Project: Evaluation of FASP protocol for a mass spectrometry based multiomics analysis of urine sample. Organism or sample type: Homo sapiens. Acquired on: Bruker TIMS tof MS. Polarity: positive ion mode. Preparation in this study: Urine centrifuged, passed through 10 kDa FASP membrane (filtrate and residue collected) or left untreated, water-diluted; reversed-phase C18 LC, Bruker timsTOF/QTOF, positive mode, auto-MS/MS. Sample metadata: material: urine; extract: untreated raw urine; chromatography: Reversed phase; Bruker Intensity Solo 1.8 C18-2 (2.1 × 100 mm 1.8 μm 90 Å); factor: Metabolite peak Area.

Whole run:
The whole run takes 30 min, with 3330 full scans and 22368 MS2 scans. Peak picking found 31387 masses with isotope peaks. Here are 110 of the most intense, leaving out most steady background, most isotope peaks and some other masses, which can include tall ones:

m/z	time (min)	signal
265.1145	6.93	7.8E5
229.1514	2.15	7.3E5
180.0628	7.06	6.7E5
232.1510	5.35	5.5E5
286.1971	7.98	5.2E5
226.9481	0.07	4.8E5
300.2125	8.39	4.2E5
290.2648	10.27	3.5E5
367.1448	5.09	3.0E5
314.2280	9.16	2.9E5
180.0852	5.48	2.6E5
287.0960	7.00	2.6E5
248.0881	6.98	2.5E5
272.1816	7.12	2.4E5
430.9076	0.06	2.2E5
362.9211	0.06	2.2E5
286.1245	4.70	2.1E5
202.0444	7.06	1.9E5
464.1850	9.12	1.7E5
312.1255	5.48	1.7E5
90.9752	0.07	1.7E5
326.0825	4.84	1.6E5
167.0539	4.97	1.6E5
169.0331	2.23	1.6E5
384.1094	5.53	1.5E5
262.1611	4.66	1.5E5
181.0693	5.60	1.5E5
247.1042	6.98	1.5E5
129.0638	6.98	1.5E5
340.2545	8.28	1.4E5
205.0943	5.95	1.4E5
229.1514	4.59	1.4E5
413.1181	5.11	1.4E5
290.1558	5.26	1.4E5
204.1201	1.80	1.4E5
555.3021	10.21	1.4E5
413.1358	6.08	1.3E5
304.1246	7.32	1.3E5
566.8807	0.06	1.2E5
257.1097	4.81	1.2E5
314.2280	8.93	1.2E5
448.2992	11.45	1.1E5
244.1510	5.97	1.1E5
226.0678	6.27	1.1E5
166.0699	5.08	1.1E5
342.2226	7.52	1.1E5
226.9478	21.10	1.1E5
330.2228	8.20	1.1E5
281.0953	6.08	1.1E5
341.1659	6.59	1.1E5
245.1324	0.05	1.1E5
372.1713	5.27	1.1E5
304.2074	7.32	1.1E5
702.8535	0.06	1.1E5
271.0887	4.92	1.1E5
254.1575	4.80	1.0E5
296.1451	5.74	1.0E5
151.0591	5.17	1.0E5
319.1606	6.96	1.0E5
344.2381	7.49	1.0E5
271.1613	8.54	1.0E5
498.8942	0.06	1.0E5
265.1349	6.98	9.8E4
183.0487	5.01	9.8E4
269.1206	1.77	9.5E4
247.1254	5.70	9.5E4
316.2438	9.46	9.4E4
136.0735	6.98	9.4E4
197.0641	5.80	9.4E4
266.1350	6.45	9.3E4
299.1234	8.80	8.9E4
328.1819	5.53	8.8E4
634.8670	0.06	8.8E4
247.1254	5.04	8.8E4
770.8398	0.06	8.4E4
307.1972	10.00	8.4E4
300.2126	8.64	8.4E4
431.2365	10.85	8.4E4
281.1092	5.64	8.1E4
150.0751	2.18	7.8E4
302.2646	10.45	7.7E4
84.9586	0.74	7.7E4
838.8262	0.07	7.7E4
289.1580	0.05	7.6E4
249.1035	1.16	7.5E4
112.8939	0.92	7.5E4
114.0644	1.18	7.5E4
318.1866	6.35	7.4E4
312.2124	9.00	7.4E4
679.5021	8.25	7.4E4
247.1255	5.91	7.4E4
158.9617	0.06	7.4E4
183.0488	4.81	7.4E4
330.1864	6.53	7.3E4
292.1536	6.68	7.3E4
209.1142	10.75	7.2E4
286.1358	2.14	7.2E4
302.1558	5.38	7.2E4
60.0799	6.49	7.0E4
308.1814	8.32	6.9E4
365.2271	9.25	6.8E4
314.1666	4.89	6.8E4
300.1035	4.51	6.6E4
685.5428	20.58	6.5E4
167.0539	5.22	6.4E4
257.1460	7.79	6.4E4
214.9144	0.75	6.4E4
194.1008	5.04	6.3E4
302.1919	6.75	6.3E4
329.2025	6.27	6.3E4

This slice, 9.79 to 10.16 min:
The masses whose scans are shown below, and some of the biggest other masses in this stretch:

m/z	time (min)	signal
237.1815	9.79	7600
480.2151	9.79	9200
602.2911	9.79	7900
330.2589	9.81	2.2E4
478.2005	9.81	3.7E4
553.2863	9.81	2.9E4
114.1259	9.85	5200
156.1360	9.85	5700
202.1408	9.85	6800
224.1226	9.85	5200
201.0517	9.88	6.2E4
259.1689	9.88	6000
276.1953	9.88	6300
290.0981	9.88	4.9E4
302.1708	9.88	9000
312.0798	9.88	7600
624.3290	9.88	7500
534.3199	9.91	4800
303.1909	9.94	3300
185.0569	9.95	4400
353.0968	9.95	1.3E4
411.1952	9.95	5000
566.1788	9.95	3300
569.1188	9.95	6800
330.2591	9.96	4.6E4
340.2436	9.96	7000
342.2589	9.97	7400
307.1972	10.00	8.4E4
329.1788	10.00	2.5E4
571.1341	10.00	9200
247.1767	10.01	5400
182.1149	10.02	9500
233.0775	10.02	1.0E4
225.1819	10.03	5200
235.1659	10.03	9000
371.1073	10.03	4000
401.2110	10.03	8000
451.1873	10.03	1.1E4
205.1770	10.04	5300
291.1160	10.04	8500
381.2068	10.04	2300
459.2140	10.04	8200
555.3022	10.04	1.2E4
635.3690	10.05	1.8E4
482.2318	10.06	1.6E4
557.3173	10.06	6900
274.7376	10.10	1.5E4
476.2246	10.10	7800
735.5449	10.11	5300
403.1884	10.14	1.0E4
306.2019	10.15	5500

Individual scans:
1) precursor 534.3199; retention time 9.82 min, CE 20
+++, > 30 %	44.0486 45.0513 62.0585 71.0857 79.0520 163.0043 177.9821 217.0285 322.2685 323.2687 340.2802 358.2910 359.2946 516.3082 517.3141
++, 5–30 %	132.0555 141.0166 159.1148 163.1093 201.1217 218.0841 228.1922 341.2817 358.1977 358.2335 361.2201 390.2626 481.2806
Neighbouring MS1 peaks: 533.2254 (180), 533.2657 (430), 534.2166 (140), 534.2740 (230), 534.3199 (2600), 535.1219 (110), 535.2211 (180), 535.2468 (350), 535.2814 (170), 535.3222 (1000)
Precursor loses H2O to 516.3082, C6H8O6 to 358.2910. Low-mass fragments fit 71.0857 C5H11+, 62.0585 C2H8NO+, 44.0486 C2H6N+. Candidate ion formulas, none certain: C30H48NO5S+, score 0.34. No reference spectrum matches.

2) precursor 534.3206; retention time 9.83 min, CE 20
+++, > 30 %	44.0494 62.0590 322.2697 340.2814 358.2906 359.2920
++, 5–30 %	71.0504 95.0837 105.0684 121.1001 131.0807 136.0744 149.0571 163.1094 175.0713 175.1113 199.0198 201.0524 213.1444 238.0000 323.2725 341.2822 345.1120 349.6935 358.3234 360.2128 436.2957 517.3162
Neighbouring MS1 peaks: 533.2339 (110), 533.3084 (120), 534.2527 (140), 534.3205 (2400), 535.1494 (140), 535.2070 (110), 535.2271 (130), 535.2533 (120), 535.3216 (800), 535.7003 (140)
Precursor loses C6H8O6 to 358.2906. Low-mass fragments fit 71.0504 C4H7O+, 62.0590 C2H8NO+, 44.0494 C2H6N+. No confident formula. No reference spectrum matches.

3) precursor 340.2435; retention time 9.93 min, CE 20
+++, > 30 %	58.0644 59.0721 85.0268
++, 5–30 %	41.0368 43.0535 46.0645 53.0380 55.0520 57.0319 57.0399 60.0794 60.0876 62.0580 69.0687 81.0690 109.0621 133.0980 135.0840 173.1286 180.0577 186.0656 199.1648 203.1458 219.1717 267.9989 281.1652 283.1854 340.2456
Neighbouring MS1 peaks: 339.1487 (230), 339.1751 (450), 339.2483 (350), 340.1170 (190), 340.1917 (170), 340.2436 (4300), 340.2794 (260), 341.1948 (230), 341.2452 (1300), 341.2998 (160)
Best ion formula, uncertain: C19H34NO4+. A better scan would help confirm this. (p = 0.75).
Assigned peaks: 41.0368 = C3H5+; 43.0535 = C3H7+; 46.0645 = C2H8N+; 53.0380 = C4H5+; 57.0319 = C3H5O+; 58.0644 = C3H8N+; 60.0794 = C3H10N+; 62.0580 = C2H8NO+; 69.0687 = C5H9+; 81.0690 = C6H9+; 85.0268 = C4H5O2+; 219.1717 = C15H23O+; 340.2456 = precursor

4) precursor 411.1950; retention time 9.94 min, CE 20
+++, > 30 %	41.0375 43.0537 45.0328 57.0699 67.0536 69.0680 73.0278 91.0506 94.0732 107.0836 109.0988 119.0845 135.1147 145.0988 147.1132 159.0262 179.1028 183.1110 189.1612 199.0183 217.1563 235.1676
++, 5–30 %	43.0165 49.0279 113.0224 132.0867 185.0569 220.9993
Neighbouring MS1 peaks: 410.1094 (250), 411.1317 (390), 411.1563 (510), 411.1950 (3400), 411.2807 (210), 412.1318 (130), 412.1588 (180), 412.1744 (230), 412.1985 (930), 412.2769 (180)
Best ion formula, uncertain: C21H31O8+. A better scan would help confirm this. (p = 0.73).
Assigned peaks: 41.0375 = C3H5+; 43.0165 = C2H3O+; 43.0537 = C3H7+; 45.0328 = C2H5O+; 49.0279 = CH5O2+; 57.0699 = C4H9+; 67.0536 = C5H7+; 69.0680 = C5H9+; 73.0278 = C3H5O2+; 107.0836 = C8H11+; 109.0988 = C8H13+; 113.0224 = C5H5O3+; 119.0845 = C9H11+; 135.1147 = C10H15+; 145.0988 = C11H13+; 159.0262 = C6H7O5+; 185.0569 = C12H9O2+; 189.1612 = C14H21+; 217.1563 = C15H21O+; 235.1676 = C15H23O2+

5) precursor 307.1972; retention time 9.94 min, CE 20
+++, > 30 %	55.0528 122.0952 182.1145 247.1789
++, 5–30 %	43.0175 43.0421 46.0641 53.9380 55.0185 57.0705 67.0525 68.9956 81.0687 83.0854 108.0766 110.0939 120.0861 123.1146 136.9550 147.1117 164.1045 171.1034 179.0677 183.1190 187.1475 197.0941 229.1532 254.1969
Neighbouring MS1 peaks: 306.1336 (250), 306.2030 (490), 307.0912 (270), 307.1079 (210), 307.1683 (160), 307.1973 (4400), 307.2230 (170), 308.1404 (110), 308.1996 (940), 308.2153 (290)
Precursor loses C2H4O2 to 247.1789. Low-mass fragments fit 83.0854 C6H11+, 57.0705 C4H9+, 55.0528 C4H7+, 55.0185 C3H3O+, 46.0641 C2H8N+, 43.0175 C2H3O+. Candidate ion formulas, none certain: C17H27N2O3+, score 0.19. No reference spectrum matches.

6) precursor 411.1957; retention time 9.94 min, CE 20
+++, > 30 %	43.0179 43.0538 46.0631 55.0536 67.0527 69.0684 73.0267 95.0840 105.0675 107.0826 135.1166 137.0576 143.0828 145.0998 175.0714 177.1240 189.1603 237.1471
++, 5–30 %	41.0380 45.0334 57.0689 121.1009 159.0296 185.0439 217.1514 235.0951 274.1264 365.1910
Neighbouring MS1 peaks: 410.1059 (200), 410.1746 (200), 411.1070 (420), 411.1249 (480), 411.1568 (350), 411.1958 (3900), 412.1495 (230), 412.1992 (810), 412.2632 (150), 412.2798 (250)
Best ion formula, uncertain: C21H31O8+. A better scan would help confirm this. (p = 0.73).
Assigned peaks: 41.0380 = C3H5+; 43.0179 = C2H3O+; 43.0538 = C3H7+; 45.0334 = C2H5O+; 55.0536 = C4H7+; 57.0689 = C4H9+; 67.0527 = C5H7+; 69.0684 = C5H9+; 73.0267 = C3H5O2+; 95.0840 = C7H11+; 105.0675 = C8H9+; 121.1009 = C9H13+; 135.1166 = C10H15+; 137.0576 = C8H9O2+; 145.0998 = C11H13+; 159.0296 = C6H7O5+; 185.0439 = C8H9O5+; 235.0951 = C13H15O4+; 237.1471 = C14H21O3+; 365.1910 = C20H29O6+ (CH2O2 lost)

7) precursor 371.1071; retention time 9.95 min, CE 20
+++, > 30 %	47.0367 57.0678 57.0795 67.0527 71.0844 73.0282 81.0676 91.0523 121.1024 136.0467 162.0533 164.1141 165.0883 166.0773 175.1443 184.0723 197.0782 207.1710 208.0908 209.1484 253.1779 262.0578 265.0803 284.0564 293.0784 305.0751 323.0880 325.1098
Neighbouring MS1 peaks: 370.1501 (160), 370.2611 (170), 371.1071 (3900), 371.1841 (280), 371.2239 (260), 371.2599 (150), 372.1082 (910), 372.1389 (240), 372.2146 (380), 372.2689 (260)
Low-mass fragments fit 121.1024 C9H13+, 73.0282 C3H5O2+, 71.0844 C5H11+, 57.0678 C4H9+. No confident formula. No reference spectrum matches.

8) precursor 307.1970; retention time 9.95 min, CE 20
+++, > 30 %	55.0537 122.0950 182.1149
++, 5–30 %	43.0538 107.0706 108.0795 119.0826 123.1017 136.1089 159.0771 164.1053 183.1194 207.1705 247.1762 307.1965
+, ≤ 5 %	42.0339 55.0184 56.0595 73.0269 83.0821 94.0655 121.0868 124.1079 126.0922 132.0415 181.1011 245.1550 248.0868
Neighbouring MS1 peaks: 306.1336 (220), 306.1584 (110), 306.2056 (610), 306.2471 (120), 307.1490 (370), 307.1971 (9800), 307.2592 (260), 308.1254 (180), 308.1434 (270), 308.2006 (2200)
Precursor loses C2H4O2 to 247.1762. Low-mass fragments fit 55.0537 C4H7+, 43.0538 C3H7+. Candidate ion formulas, none certain: C17H27N2O3+, score 0.12. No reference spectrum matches.

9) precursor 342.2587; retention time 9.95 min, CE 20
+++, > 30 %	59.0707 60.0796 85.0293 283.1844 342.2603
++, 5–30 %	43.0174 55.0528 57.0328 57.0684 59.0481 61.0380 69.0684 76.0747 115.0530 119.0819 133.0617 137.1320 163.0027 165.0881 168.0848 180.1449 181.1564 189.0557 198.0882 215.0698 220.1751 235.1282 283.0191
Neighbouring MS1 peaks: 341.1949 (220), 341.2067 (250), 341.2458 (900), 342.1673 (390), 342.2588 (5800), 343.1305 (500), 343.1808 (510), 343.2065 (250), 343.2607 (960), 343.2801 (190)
Best ion formula, uncertain: C19H36NO4+. A better scan would help confirm this.

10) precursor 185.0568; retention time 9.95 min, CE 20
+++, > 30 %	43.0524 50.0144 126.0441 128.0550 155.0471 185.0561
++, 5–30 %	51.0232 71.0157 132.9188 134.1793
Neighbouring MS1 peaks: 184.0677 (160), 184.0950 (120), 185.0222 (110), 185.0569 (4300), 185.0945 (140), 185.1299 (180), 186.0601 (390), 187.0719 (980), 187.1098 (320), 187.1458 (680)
Precursor loses CH2O to 155.0471. Low-mass fragments fit 51.0232 C4H3+, 43.0524 C3H7+. No confident formula. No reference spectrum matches.

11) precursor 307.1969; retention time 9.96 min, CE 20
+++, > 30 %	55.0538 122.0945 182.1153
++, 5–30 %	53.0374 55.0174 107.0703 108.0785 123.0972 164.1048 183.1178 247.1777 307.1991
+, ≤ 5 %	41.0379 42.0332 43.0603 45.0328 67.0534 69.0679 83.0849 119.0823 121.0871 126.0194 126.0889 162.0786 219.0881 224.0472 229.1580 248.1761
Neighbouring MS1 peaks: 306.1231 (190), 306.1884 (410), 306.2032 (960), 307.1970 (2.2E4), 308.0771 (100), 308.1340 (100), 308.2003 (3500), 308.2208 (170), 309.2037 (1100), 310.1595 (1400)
Precursor loses C2H4O2 to 247.1777. Low-mass fragments fit 55.0538 C4H7+, 55.0174 C3H3O+. Candidate ion formulas, none certain: C17H27N2O3+, score 0.17. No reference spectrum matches.

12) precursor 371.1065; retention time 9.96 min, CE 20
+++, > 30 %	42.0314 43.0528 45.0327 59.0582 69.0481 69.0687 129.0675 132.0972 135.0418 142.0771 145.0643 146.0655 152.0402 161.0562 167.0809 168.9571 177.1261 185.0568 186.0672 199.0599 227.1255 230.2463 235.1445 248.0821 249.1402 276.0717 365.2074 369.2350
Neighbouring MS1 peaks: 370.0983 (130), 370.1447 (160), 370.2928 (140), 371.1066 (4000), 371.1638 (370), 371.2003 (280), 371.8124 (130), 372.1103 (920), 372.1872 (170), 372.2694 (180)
Best ion formula, uncertain: C20H19O7+. This ion alone may not settle the call. Some main peaks are unassigned, so the spectrum may be mixed.

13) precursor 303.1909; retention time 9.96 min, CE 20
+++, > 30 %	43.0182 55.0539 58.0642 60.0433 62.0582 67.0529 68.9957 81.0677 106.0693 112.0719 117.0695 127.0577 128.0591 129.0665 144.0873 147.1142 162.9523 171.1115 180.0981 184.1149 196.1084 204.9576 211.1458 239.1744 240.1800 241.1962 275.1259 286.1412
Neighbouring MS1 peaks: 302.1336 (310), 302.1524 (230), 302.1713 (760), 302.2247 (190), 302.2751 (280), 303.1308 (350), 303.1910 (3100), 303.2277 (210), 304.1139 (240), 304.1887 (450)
Ion formula C19H27O3+; adduct and structure open. A better scan would help confirm this. Some main peaks are unassigned, so the spectrum may be mixed.

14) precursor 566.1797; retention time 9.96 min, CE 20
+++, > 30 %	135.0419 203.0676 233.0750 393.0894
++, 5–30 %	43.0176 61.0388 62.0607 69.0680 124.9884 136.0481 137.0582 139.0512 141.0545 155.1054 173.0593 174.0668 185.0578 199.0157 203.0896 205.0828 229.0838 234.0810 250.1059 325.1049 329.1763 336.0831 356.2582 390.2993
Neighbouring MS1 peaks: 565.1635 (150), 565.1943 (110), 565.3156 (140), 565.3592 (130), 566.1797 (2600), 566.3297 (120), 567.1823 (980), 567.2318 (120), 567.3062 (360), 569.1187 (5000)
Best ion formula, uncertain: C26H32NO13+. This ion alone may not settle the call. (p = 0.66).
Assigned peaks: 43.0176 = C2H3O+; 69.0680 = C5H9+; 135.0419 = C8H7O2+; 137.0582 = C8H9O2+; 141.0545 = C7H9O3+; 155.1054 = C9H15O2+; 173.0593 = C11H9O2+; 185.0578 = C12H9O2+; 203.0676 = C12H11O3+; 203.0896 = C9H15O5+; 205.0828 = C12H13O3+; 229.0838 = C14H13O3+; 250.1059 = C13H16NO4+; 325.1049 = C19H17O5+

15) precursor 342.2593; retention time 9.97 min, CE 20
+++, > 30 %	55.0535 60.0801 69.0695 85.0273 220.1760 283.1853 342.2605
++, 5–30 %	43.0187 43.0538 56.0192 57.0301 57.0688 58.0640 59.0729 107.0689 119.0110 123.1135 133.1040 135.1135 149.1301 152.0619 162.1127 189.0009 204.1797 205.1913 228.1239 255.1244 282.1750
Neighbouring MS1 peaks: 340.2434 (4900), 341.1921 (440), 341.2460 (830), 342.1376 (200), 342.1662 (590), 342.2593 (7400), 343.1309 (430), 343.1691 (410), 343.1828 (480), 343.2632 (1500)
Best ion formula, uncertain: C19H36NO4+. (p = 0.60). Class: Fatty Acyls.
Assigned peaks: 43.0187 = C2H3O+; 43.0538 = C3H7+; 55.0535 = C4H7+; 57.0688 = C4H9+; 58.0640 = C3H8N+; 60.0801 = C3H10N+; 69.0695 = C5H9+; 85.0273 = C4H5O2+; 107.0689 = C4H11O3+; 149.1301 = C11H17+; 162.1127 = C7H16NO3+; 228.1239 = C11H18NO4+; 342.2605 = precursor

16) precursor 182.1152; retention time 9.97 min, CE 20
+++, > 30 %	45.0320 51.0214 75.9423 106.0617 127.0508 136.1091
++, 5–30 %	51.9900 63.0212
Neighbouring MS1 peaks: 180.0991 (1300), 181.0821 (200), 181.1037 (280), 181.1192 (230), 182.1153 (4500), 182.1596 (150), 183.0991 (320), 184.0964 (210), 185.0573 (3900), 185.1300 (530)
Precursor loses CH2O2 to 136.1091. Low-mass fragments fit 45.0320 C2H5O+. No confident formula. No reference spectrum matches.

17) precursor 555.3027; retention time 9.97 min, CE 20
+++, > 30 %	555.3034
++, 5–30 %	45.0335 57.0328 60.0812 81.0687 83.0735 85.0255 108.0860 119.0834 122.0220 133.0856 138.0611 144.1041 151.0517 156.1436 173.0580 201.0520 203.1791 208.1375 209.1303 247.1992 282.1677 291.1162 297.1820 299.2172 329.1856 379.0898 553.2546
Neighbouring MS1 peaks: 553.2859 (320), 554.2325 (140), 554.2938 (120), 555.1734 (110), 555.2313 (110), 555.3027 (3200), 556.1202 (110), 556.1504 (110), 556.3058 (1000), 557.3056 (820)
Low-mass fragments fit 60.0812 C3H10N+, 57.0328 C3H5O+, 45.0335 C2H5O+. No confident formula. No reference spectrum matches.

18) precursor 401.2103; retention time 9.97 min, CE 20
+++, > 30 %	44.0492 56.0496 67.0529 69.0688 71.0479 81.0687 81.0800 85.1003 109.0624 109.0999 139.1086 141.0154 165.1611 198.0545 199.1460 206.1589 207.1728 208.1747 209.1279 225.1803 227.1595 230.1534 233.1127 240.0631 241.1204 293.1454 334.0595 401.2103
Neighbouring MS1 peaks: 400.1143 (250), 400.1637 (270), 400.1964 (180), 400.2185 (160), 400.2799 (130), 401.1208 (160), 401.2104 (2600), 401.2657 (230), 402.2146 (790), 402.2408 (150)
Precursor loses C6H8O6 to 225.1803. Low-mass fragments fit 85.1003 C6H13+, 69.0688 C5H9+, 56.0496 C3H6N+, 44.0492 C2H6N+. No confident formula. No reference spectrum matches.

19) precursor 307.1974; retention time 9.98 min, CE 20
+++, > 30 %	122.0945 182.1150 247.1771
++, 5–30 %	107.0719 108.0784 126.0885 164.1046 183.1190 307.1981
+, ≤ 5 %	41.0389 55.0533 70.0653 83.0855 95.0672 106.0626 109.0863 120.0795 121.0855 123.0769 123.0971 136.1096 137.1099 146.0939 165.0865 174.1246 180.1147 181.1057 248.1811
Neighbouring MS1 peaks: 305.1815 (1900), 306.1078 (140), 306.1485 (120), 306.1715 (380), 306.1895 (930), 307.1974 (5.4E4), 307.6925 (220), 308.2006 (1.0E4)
Best ion formula, uncertain: C17H27N2O3+. (p = 0.51).
Assigned peaks: 108.0784 = C7H10N+; 122.0945 = C8H12N+; 164.1046 = C10H14NO+; 182.1150 = C10H16NO2+; 247.1771 = C15H23N2O+ (C2H4O2 lost); 307.1981 = precursor

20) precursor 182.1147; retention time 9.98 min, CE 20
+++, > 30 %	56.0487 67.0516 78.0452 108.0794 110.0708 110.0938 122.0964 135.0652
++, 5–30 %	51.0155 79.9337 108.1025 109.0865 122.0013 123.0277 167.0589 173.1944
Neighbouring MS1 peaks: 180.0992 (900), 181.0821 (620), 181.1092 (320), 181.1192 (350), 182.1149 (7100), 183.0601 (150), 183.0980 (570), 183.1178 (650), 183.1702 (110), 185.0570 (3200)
Elutes with scan 19, which has this ion among its fragments, so it may be a piece broken off in the ion source. From this scan alone: Ion formula C10H16NO2+; adduct and structure open. A better scan would help confirm this. (p = 0.93).
Ranked candidates for C10H15NO2 [M+H]+: Etilefrine, CCNCC(O)c1cccc(O)c1, p=23%; Oxilofrine, CNC(C)C(O)c1ccc(O)cc1, p=6%; spiro[1-azabicyclo[2.2.2]octane-3,5'-oxolane]-2'-one, O=C1CCC2(CN3CCC2CC3)O1, p=5%; not listed, p=66%
Assigned peaks: 56.0487 = C3H6N+; 108.0794 = C7H10N+ (C3H6O2 lost); 122.0964 = C8H12N+ (C2H4O2 lost)

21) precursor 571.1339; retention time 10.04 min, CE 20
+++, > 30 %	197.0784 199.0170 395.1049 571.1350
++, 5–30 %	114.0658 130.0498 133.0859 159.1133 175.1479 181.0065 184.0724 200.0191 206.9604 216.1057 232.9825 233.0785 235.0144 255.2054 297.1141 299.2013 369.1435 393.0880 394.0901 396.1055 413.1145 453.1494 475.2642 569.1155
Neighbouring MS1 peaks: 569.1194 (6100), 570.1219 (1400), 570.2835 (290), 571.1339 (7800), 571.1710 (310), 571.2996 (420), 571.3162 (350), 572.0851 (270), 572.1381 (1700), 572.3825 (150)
Best ion formula, uncertain: C26H28NaO13+. A better scan would help confirm this. (p = 0.80).
Assigned peaks: 133.0859 = C6H13O3+; 175.1479 = C13H19+; 393.0880 = C20H18NaO7+; 395.1049 = C20H20NaO7+; 413.1145 = C20H22NaO8+; 571.1350 = precursor

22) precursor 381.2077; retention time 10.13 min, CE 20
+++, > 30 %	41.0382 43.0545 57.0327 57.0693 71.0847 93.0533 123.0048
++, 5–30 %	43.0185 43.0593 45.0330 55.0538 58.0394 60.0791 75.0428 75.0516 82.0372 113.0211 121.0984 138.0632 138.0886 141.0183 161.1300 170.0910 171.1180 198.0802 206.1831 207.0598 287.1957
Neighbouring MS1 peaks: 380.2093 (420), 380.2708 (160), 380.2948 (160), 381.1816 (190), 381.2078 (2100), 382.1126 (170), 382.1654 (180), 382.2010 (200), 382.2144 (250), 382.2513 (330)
Tentatively CCCCCCCCCC(=CC1=C(C)C(=O)C(OC)=C(OC)C1=O)C(=O)O (C21H30O6, [M+H]+). What was isolated is the M+2 isotope of that ion. (p = 0.52)

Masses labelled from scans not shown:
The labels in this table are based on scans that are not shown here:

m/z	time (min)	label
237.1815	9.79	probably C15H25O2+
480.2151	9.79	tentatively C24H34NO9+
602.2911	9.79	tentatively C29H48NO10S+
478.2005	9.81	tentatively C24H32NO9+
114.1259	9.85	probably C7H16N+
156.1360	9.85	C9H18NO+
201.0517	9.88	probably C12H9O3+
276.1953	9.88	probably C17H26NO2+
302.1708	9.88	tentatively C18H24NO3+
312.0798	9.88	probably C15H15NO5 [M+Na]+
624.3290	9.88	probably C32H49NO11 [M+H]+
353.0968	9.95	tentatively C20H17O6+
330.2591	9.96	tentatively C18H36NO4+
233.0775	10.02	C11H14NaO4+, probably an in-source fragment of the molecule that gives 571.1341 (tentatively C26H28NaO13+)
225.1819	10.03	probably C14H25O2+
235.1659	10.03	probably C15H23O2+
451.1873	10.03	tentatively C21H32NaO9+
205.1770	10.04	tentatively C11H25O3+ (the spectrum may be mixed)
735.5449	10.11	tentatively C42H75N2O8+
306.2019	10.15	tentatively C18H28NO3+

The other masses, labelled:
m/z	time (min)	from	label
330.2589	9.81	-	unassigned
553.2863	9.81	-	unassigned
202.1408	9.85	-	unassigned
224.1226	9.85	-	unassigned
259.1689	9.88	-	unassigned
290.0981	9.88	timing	probably [M+H]+ of the molecule that gives 312.0798 (C15H15NO5)
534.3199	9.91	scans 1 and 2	unassigned
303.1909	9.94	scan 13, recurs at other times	probably C19H27O3+ (the spectrum may be mixed) (perhaps background, or a peak's tail)
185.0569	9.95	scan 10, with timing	probably an in-source fragment of the molecule that gives 566.1788 (tentatively C26H32NO13+)
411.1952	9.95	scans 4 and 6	tentatively C21H31O8+
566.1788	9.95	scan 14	tentatively C26H32NO13+
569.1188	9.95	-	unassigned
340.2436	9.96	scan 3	tentatively C19H34NO4+
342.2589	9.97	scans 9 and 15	tentatively C19H36NO4+
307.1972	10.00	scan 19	tentatively C17H27N2O3+
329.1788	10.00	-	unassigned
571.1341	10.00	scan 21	tentatively C26H28NaO13+
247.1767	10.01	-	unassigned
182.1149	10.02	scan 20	probably C10H16NO2+
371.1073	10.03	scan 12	tentatively C20H19O7+ (the spectrum may be mixed)
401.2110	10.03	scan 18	unassigned
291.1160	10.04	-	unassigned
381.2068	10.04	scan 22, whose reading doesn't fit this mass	unassigned
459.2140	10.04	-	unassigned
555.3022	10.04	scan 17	unassigned
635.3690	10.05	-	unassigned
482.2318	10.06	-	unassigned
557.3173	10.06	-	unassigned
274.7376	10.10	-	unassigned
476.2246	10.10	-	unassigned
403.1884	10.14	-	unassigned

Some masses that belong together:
- At 9.88 min, 2 masses probably come from one molecule, C15H15NO5: 312.0798 [M+Na]+ and 290.0981 [M+H]+.